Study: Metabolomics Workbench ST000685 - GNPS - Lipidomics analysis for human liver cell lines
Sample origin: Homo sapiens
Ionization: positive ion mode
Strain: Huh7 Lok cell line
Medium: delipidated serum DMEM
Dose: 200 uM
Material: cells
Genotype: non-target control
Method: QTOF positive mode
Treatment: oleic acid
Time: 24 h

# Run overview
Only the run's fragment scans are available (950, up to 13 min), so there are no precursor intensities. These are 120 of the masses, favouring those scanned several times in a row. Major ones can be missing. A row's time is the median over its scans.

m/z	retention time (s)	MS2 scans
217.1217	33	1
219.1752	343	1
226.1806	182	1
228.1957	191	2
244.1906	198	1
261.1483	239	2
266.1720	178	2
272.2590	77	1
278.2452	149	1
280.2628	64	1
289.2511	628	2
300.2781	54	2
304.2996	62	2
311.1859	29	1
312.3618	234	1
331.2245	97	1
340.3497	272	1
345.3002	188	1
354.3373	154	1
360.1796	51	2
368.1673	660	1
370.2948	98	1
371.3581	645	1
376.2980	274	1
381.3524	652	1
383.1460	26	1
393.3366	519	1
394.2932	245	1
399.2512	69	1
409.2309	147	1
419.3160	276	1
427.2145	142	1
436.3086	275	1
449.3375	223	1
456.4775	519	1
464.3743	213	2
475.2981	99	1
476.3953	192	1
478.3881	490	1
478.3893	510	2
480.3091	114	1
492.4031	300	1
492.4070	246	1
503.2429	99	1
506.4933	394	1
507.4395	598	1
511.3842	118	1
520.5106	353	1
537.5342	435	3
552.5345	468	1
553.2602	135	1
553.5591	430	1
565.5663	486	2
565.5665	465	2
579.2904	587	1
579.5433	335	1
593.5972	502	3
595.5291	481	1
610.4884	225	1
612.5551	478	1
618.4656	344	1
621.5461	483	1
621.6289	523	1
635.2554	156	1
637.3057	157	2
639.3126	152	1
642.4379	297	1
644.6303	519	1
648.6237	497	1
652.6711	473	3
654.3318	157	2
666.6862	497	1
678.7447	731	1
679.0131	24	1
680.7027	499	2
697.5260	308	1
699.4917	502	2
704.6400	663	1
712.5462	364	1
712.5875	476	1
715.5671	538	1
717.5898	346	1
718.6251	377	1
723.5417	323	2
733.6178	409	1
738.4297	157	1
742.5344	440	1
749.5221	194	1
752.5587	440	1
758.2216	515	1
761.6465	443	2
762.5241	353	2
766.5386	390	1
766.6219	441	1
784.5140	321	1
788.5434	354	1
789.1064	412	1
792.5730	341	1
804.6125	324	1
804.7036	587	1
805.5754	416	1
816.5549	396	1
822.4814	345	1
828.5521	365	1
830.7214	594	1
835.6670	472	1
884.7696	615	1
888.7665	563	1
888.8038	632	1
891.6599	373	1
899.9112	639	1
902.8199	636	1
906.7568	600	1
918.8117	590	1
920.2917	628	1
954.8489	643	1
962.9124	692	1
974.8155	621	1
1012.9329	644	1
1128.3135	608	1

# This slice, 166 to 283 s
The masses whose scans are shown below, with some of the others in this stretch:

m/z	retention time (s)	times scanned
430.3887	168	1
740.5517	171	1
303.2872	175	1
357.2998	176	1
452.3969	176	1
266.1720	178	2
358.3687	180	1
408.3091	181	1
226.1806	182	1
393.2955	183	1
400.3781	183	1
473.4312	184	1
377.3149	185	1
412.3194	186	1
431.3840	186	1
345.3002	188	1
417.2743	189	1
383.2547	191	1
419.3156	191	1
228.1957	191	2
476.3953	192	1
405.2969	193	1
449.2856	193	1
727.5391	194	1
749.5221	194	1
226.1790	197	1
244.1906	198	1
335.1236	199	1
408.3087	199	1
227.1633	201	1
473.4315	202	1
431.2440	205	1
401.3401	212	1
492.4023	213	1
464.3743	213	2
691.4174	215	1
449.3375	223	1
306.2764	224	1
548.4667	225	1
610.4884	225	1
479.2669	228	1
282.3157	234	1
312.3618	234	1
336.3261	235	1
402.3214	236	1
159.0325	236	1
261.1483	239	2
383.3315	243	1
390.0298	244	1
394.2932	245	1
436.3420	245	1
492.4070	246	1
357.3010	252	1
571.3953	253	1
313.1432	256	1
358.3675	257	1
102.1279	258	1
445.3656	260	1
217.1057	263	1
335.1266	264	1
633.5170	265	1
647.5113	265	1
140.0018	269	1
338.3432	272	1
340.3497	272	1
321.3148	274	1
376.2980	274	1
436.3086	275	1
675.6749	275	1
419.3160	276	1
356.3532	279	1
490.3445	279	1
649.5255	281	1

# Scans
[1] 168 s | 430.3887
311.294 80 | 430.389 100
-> The ion is C25H52NO4+. This scan alone may not settle the call. Confidence 0.95.
Peaks:
430.389: C25H52NO4+ precursor
311.294: C20H39O2+

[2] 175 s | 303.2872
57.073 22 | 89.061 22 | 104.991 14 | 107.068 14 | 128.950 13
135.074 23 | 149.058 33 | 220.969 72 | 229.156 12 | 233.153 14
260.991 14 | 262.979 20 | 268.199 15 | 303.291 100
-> Not annotated.

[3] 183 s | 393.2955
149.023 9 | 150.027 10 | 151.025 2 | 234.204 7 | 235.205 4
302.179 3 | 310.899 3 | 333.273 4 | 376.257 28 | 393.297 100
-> Tentative composition C22H42NaO4+. This scan alone may not settle the call.

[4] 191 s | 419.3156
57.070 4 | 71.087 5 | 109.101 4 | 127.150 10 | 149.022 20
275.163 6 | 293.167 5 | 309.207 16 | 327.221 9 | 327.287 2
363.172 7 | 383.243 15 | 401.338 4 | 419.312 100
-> C26H43O4+; most likely C26H42O4 as [M+H]+. No structure assigned.

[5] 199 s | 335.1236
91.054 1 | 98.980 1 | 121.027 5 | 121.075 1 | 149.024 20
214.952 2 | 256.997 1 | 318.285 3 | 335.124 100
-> Tentative composition C19H20NaO4+. This ion alone may not settle the call.

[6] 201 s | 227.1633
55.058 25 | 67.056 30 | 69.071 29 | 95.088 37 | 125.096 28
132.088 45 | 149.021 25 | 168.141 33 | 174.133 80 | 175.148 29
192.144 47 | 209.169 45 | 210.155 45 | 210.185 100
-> Tentative composition C13H23O3+. This scan alone may not settle the call. Much of the strong signal is not assigned to this ion.

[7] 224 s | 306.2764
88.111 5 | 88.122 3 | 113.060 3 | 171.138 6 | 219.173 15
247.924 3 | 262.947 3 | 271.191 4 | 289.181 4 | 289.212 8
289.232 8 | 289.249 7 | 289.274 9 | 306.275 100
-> Losses from the precursor: NH3 to 289.249. Small ions: 88.111 C5H14N+.

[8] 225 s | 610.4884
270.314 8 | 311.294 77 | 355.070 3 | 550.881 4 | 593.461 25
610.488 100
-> Tentatively CCCCCCCCCCCCCCCCCC(=O)OCCOCCOCCOCCOCCOCCOCCO or a related isomer (C32H64O9, [M+NH4]+). Confidence 0.54. Class: Fatty Acyls.
Peaks:
610.488: C32H68NO9+ precursor
593.461: C32H65O9+ (NH3 lost)
311.294: C20H39O2+
270.314: C18H40N+

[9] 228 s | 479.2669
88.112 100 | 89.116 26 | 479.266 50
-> Tentative composition C28H41NaO3P+. This ion alone may not settle the call.

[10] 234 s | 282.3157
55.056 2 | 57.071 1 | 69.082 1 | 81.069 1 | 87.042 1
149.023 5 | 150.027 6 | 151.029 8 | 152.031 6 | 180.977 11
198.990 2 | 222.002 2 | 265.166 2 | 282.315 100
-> Small ions: 81.069 C6H9+.

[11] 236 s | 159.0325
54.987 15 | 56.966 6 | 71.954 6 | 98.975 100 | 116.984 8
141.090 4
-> Likely inorganic or metal-containing ion. Confidence 0.80.

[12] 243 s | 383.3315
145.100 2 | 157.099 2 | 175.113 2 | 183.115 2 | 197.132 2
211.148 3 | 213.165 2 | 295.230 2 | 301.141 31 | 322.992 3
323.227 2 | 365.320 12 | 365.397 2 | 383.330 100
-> C27H43O+; most likely C27H42O as [M+H]+. No structure assigned.

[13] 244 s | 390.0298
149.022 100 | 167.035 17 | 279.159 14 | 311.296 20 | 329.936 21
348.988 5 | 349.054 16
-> Tentative formulas, best first: C13H12NO13+ 0.17.

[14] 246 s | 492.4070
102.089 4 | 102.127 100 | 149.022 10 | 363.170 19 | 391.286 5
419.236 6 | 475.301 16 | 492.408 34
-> Tentative formulas, best first: C30H54NO4+ 0.40. Small ions: 102.127 C6H16N+.

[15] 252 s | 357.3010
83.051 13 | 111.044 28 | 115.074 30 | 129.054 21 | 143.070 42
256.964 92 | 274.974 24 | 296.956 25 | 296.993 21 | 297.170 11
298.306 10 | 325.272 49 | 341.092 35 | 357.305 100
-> Losses from the precursor: CH4O to 325.272. Small ions: 111.044 C6H7O2+.

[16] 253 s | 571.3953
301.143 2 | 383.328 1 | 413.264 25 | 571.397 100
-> Tentative composition C33H56NaO6+. Confidence 0.59.
Possible structures for C33H56O6 [M+Na]+ (probability):
CCCCCCCCC(=O)OC1CCC2(C)C(C1)CC(O)C1C2CC(O)C2(C)C(C(C)CCC(=O)O)CCC12 (0.41)
none of these (0.59)
Peaks:
571.397: C33H56NaO6+ precursor
413.264: C24H38NaO4+
301.143: C18H21O4+

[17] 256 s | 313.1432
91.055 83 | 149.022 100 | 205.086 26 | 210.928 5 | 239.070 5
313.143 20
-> Tentatively Benzyl butyl phthalate, CCCCOC(=O)c1ccccc1C(=O)OCc1ccccc1 or a related isomer (C19H20O4, [M+H]+). Confidence 0.51. Class: Benzene and substituted derivatives.
Peaks:
313.143: C19H21O4+ precursor
239.070: C15H11O3+ (C4H10O lost)
205.086: C12H13O3+
149.022: C8H5O3+
91.055: C7H7+

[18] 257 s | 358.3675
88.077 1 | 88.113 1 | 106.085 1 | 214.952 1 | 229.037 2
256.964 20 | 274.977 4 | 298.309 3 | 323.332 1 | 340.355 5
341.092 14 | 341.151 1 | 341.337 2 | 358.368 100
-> Tentative composition C22H48NO2+.

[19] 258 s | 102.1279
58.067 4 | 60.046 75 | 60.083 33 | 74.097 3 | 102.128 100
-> Tentative composition C6H16N+.

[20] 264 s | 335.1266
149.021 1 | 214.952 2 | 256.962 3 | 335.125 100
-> The ion is C19H20NaO4+. This ion alone may not settle the call.

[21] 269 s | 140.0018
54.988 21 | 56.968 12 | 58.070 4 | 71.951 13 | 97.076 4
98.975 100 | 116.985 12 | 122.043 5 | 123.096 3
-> Likely inorganic or metal-containing ion. Confidence 0.80.

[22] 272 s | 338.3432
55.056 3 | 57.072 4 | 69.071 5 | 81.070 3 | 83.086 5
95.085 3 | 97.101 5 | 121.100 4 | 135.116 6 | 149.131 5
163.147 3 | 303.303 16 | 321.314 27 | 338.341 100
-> Lipid FA 22:1 amide (C22H43NO, [M+H]+), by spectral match. Double-bond position and branching are not determined. (fatty acid amide).
Peaks:
338.341: C22H44NO+ precursor
321.314: C22H41O+ (NH3 lost)
303.303: C22H39+ (H2O + NH3 lost)
163.147: C12H19+
149.131: C11H17+
135.116: C10H15+
121.100: C9H13+
97.101: C7H13+
95.085: C7H11+
83.086: C6H11+
81.070: C6H9+

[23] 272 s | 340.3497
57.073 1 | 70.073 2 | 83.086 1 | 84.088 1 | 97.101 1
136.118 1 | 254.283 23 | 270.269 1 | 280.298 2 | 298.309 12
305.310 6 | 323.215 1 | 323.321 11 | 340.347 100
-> Losses from the precursor: NH3 to 323.321, H2O + NH3 to 305.310. Small ions: 97.101 C7H13+, 83.086 C6H11+.

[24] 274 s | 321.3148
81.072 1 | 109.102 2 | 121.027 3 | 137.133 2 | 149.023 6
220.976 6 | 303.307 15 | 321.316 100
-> Comes out with scan 22, and together they fit one molecule, C22H43NO, as [M+H]+ there and [M+H-NH3]+ here. The ion is then C22H41O+.

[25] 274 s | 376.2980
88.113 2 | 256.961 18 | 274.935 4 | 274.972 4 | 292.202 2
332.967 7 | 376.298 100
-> Comes out with scan 22, and together they fit one molecule, C22H43NO, as [M+H]+ there and [M+K]+ here. So this ion is probably C22H43KNO+.

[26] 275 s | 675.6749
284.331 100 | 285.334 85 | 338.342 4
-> Tentative composition C44H87N2O2+. This scan alone may not settle the call. Confidence 0.89.
Peaks:
284.331: C19H42N+

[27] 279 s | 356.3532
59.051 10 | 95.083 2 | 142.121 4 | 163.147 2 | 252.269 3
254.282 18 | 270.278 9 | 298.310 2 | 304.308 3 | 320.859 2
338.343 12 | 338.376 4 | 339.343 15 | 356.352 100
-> Tentative composition C22H46NO2+.

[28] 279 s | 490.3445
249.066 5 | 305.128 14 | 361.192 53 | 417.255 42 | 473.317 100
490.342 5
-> Tentative composition C29H49NO3P+. Confidence 0.78. Class: Benzene and substituted derivatives.
Peaks:
490.342: C29H49NO3P+ precursor
473.317: C29H46O3P+ (NH3 lost)
417.255: C25H38O3P+ (C4H11N lost)
361.192: C21H30O3P+
305.128: C17H22O3P+
249.066: C13H14O3P+

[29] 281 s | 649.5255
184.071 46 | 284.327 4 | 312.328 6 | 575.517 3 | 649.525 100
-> Level 3: SM 30:0;O2 | C35H73N2O6P | [M+H]+. Only the total of carbons and double bonds is known.
Peaks:
649.525: C35H74N2O6P+ precursor
575.517: C34H72O4P+ (CH2N2O2 lost)

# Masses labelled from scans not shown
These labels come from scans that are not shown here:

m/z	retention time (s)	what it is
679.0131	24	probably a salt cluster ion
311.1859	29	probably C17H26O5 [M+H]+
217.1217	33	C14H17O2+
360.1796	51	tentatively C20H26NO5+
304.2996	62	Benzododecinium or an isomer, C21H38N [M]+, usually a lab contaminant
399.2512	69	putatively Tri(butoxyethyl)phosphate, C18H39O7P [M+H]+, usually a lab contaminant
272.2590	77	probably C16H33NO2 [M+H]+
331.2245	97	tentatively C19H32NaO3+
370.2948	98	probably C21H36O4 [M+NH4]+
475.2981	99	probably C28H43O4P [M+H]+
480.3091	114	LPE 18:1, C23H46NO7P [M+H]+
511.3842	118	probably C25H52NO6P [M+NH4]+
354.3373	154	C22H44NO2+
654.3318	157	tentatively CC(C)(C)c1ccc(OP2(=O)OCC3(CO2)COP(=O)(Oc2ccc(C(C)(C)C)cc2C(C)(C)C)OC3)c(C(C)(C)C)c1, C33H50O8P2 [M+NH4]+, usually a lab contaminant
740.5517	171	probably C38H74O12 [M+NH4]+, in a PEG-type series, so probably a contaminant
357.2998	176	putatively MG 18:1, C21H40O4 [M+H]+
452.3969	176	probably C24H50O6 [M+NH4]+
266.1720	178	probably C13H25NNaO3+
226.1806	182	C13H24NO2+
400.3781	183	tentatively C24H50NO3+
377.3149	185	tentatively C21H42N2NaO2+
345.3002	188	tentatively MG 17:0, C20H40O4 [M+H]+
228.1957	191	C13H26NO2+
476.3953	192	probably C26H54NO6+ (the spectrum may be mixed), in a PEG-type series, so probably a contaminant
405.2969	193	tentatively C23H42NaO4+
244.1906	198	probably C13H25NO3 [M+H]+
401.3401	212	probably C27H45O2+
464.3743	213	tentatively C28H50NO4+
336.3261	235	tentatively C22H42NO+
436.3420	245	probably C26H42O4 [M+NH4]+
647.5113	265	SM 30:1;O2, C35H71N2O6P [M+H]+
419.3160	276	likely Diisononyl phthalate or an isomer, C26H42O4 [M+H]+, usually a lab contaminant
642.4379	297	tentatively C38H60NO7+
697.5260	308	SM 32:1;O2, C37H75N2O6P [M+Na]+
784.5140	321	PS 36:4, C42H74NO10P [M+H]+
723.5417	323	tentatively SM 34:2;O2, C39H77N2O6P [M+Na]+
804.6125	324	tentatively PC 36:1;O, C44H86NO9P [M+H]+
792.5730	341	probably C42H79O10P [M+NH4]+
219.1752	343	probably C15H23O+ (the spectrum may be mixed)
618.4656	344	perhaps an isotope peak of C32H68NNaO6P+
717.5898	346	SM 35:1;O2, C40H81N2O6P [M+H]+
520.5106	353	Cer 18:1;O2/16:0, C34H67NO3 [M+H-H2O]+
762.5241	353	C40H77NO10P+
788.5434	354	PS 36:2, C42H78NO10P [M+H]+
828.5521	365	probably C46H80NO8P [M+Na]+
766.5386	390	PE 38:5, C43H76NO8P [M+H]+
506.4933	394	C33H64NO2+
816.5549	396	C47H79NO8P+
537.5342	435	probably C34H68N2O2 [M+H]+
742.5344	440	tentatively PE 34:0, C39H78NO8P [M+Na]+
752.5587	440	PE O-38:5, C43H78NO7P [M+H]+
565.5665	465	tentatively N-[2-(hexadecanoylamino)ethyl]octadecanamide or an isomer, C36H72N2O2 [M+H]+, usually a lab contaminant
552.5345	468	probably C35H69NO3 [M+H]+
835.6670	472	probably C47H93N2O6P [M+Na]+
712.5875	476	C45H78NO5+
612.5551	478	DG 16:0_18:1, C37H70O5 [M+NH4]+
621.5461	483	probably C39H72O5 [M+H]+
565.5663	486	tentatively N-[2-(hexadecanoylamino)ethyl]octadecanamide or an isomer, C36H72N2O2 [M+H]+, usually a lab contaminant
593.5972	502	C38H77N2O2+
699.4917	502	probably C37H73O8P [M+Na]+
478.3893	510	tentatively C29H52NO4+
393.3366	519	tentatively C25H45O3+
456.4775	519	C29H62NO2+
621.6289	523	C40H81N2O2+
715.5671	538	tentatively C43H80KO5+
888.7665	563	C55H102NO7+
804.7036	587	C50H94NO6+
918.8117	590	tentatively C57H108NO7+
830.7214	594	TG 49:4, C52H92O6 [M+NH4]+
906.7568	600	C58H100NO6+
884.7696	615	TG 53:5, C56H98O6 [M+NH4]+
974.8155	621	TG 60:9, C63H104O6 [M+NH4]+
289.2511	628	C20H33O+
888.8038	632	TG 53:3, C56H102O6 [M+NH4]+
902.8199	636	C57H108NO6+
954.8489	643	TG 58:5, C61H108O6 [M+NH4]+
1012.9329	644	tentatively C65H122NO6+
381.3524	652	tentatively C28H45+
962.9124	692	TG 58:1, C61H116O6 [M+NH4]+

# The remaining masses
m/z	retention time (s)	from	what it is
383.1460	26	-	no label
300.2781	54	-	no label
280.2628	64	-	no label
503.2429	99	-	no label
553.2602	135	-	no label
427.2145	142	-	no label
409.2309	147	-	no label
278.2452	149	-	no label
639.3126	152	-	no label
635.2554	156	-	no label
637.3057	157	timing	probably [M+H]+ of the molecule that gives 654.3318 (C33H50O8P2), usually a lab contaminant
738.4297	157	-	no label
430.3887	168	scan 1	probably C25H52NO4+
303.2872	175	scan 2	no label
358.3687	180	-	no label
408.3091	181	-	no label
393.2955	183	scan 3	tentatively C22H42NaO4+
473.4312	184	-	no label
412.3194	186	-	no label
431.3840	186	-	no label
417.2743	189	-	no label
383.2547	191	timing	probably [M+K]+ of the molecule that gives 345.3002 (tentatively MG 17:0)
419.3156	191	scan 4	probably C26H42O4 [M+H]+
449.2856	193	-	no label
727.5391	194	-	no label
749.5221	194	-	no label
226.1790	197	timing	probably [M+H-H2O]+ of the molecule that gives 244.1906 (C13H25NO3)
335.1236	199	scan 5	tentatively C19H20NaO4+
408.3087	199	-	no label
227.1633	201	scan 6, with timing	probably [M+H-NH3]+ of the molecule that gives 244.1906 (C13H25NO3)
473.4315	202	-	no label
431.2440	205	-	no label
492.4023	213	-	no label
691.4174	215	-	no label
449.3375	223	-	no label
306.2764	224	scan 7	no label
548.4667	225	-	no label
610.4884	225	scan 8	tentatively CCCCCCCCCCCCCCCCCC(=O)OCCOCCOCCOCCOCCOCCOCCO or an isomer, C32H64O9 [M+NH4]+, usually a lab contaminant
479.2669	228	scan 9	tentatively C28H41NaO3P+
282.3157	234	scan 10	no label
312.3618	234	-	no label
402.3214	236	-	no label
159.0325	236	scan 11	probably an inorganic or metal-containing ion
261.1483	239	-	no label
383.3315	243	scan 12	probably C27H42O [M+H]+
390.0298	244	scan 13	no label
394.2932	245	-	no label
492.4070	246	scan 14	no label
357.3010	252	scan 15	no label
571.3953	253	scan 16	tentatively C33H56NaO6+
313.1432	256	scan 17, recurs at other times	tentatively Benzyl butyl phthalate or an isomer, C19H20O4 [M+H]+, usually a lab contaminant (perhaps background, or a peak's tail)
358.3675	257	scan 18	tentatively C22H48NO2+
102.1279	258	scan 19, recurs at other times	tentatively C6H16N+ (perhaps background, or a peak's tail)
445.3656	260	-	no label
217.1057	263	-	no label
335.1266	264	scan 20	probably C19H20NaO4+
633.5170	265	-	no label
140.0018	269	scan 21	probably an inorganic or metal-containing ion
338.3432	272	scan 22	putatively FA 22:1 amide, C22H43NO [M+H]+, usually a lab contaminant
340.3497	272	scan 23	no label
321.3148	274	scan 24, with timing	probably [M+H-NH3]+ of the molecule that gives 338.3432 (putatively FA 22:1 amide), usually a lab contaminant
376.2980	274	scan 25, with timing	probably [M+K]+ of the molecule that gives 338.3432 (putatively FA 22:1 amide), usually a lab contaminant
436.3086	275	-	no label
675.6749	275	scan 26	tentatively C44H87N2O2+
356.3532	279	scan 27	tentatively C22H46NO2+
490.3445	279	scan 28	tentatively C29H49NO3P+
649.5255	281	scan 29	SM 30:0;O2, C35H73N2O6P [M+H]+
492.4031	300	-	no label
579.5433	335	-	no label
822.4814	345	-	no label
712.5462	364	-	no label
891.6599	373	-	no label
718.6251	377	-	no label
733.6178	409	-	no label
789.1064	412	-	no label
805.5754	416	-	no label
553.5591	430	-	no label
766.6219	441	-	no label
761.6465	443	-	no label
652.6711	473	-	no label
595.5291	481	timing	probably [M+H]+ of the molecule that gives 612.5551 (DG 16:0_18:1)
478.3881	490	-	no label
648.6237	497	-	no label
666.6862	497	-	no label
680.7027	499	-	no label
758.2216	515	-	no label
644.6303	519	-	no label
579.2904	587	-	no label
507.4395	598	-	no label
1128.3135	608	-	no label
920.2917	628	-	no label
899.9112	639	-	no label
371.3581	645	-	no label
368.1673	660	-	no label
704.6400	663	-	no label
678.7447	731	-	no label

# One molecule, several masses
- At 157 s, 2 masses probably come from one molecule, tentatively CC(C)(C)c1ccc(OP2(=O)OCC3(CO2)COP(=O)(Oc2ccc(C(C)(C)C)cc2C(C)(C)C)OC3)c(C(C)(C)C)c1 (C33H50O8P2), usually a lab contaminant: 654.3318 [M+NH4]+ and 637.3057 [M+H]+.
- At 188 s, 2 masses probably come from one molecule, tentatively MG 17:0 (C20H40O4): 345.3002 [M+H]+ and 383.2547 [M+K]+.
- At 198 s, 3 masses probably come from one molecule, C13H25NO3: 244.1906 [M+H]+, 226.1790 [M+H-H2O]+ and 227.1633 [M+H-NH3]+.
- At 272 s, 3 masses probably come from one molecule, putatively FA 22:1 amide (C22H43NO), usually a lab contaminant: 338.3432 [M+H]+, 376.2980 [M+K]+ and 321.3148 [M+H-NH3]+.
- At 478 s, 2 masses probably come from one molecule, DG 16:0_18:1 (C37H70O5): 612.5551 [M+NH4]+ and 595.5291 [M+H]+.